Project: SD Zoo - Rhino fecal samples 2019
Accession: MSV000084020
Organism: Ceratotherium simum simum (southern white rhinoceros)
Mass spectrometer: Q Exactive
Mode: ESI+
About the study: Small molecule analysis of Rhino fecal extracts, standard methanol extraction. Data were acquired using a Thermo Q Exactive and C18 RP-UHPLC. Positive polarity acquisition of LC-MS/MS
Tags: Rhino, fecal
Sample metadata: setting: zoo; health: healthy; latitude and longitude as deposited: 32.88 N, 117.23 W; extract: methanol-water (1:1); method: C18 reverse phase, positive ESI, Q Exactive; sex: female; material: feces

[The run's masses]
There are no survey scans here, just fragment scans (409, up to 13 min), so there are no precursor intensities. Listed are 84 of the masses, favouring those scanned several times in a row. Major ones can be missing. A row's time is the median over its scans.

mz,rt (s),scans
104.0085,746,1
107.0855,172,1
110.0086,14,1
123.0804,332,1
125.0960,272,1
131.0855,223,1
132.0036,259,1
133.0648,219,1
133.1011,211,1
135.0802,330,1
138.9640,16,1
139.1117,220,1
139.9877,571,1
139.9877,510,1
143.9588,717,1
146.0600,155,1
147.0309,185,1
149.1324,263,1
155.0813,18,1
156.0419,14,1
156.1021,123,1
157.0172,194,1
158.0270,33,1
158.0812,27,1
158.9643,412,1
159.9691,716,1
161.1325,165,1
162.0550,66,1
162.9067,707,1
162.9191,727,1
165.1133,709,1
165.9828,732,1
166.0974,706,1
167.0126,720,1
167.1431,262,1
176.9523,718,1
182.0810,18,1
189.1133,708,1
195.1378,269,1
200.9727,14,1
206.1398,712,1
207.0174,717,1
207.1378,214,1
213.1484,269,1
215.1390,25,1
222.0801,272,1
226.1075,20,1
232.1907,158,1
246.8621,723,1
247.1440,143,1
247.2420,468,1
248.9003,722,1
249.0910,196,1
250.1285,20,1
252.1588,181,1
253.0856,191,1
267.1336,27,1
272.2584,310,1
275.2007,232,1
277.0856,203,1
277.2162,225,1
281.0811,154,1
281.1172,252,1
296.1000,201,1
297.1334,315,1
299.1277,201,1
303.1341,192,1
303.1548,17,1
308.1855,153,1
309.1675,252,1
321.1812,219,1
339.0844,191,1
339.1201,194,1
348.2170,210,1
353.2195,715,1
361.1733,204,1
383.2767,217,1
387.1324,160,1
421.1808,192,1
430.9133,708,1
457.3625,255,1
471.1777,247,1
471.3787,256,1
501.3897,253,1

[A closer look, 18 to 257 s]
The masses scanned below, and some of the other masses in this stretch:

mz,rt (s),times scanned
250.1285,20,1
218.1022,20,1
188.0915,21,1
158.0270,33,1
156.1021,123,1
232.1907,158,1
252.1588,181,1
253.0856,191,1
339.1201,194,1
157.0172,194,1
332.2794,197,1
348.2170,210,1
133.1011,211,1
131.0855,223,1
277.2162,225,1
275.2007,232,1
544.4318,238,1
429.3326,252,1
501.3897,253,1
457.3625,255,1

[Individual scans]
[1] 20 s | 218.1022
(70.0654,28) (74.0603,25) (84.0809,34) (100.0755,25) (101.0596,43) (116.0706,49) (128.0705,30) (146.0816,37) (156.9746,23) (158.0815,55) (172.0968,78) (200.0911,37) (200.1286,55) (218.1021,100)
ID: Likely formula C9H15NO5 ([M+H]+, ion C9H16NO5+). Estimated probability 0.94.
Annotated peaks: m/z 218.1021 C9H16NO5+ (precursor); m/z 200.0911 C9H14NO4+; m/z 172.0968 C8H14NO3+; m/z 158.0815 C7H12NO3+; m/z 146.0816 C6H12NO3+; m/z 128.0705 C6H10NO2+; m/z 116.0706 C5H10NO2+; m/z 101.0596 C5H9O2+; m/z 100.0755 C5H10NO+; m/z 84.0809 C5H10N+; m/z 74.0603 C3H8NO+; m/z 70.0654 C4H8N+

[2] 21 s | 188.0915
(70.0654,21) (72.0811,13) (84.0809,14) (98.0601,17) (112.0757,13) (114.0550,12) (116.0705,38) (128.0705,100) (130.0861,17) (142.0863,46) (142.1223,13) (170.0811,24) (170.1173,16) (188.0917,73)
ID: Composition C8H14NO4+; not identified further. Estimated probability 1.00.
Annotated peaks: m/z 188.0917 C8H14NO4+ (precursor); m/z 170.0811 C8H12NO3+; m/z 142.0863 C7H12NO2+; m/z 130.0861 C6H12NO2+; m/z 128.0705 C6H10NO2+; m/z 116.0705 C5H10NO2+; m/z 114.0550 C5H8NO2+; m/z 112.0757 C6H10NO+; m/z 98.0601 C5H8NO+; m/z 84.0809 C5H10N+; m/z 72.0811 C4H10N+; m/z 70.0654 C4H8N+

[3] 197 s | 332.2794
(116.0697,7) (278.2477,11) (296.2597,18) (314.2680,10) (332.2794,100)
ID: Likely formula C18H37NO4 ([M+H]+, ion C18H38NO4+). Estimated probability 0.96.
Annotated peaks: m/z 332.2794 C18H38NO4+ (precursor); m/z 314.2680 C18H36NO3+; m/z 296.2597 C18H34NO2+; m/z 278.2477 C18H32NO+; m/z 116.0697 C5H10NO2+
Candidates for C18H37NO4 [M+H]+, with the chance of each: 0.05 batzellaside A, CCCCCCCCCCC(O)CC1CC(O)C(O)C(CO)N1; 0.05 CCCCCCCCCCCCC(O)C1NC(CO)C(O)C1O; 0.90 something else

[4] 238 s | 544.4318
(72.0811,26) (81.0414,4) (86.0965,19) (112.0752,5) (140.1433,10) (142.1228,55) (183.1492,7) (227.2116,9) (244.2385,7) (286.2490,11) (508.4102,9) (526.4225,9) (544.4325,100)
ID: Likely formula C29H57N3O6 ([M+H]+, ion C29H58N3O6+). Estimated probability 0.73.
Annotated peaks: m/z 544.4325 C29H58N3O6+ (precursor); m/z 526.4225 C29H56N3O5+; m/z 508.4102 C29H54N3O4+; m/z 286.2490 C15H32N3O2+; m/z 244.2385 C13H30N3O+; m/z 227.2116 C13H27N2O+; m/z 183.1492 C10H19N2O+; m/z 142.1228 C8H16NO+; m/z 140.1433 C9H18N+; m/z 112.0752 C6H10NO+; m/z 86.0965 C5H12N+; m/z 72.0811 C4H10N+

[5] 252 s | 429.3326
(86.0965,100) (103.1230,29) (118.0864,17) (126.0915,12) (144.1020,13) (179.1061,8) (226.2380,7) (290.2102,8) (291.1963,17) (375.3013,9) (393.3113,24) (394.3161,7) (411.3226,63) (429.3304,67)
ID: Tentative composition C23H45N2O5+. Estimated probability 0.70.
Annotated peaks: m/z 429.3304 C23H45N2O5+ (precursor); m/z 411.3226 C23H43N2O4+; m/z 393.3113 C23H41N2O3+; m/z 375.3013 C23H39N2O2+; m/z 179.1061 C11H15O2+; m/z 144.1020 C7H14NO2+; m/z 126.0915 C7H12NO+; m/z 118.0864 C5H12NO2+; m/z 103.1230 C5H15N2+; m/z 86.0965 C5H12N+
Candidates for C23H44N2O5 [M+H]+, with the chance of each: 0.07 NCCCCCNC(=O)CCCCCCCC(O)C(O)CC=CCCCCC(=O)O (in silico); 0.04 CCNCC(O)(CCCCCCCC(CC=O)CC1CCC(O)C(C)N1)CC(=O)O; 0.89 something else

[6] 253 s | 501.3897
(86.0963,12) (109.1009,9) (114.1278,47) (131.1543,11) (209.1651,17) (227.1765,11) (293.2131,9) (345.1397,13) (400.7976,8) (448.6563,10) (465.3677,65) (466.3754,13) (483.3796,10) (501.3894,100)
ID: Tentative composition C27H53N2O6+. Estimated probability 0.79.
Annotated peaks: m/z 501.3894 C27H53N2O6+ (precursor); m/z 483.3796 C27H51N2O5+; m/z 466.3754 C27H50N2O4+•; m/z 465.3677 C27H49N2O4+; m/z 227.1765 C12H23N2O2+; m/z 209.1651 C12H21N2O+; m/z 131.1543 C7H19N2+; m/z 114.1278 C7H16N+; m/z 109.1009 C8H13+; m/z 86.0963 C5H12N+

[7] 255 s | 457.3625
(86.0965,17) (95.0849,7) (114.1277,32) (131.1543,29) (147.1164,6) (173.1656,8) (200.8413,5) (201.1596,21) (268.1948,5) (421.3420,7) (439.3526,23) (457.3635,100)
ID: Best formula C25H48N2O5 as [M+H]+; not identified further.
Annotated peaks: m/z 457.3635 C25H49N2O5+ (precursor); m/z 439.3526 C25H47N2O4+; m/z 421.3420 C25H45N2O3+; m/z 201.1596 C10H21N2O2+; m/z 173.1656 C9H21N2O+; m/z 147.1164 C11H15+; m/z 131.1543 C7H19N2+; m/z 114.1277 C7H16N+; m/z 95.0849 C7H11+; m/z 86.0965 C5H12N+

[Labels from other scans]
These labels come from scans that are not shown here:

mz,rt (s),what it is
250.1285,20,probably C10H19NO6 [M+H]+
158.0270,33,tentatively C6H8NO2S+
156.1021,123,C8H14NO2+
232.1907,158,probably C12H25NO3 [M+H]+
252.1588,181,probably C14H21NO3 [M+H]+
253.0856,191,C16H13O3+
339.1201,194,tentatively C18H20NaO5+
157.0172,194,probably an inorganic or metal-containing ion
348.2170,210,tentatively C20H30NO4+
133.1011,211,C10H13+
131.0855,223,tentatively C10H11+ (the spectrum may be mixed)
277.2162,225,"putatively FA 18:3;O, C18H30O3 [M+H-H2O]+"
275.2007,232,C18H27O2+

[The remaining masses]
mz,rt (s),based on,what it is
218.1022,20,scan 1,probably C9H15NO5 [M+H]+
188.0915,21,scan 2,C8H14NO4+
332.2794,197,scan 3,probably C18H37NO4 [M+H]+
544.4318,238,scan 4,probably C29H57N3O6 [M+H]+
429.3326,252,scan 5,tentatively C23H45N2O5+
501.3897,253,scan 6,tentatively C27H53N2O6+
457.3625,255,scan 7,probably C25H48N2O5 [M+H]+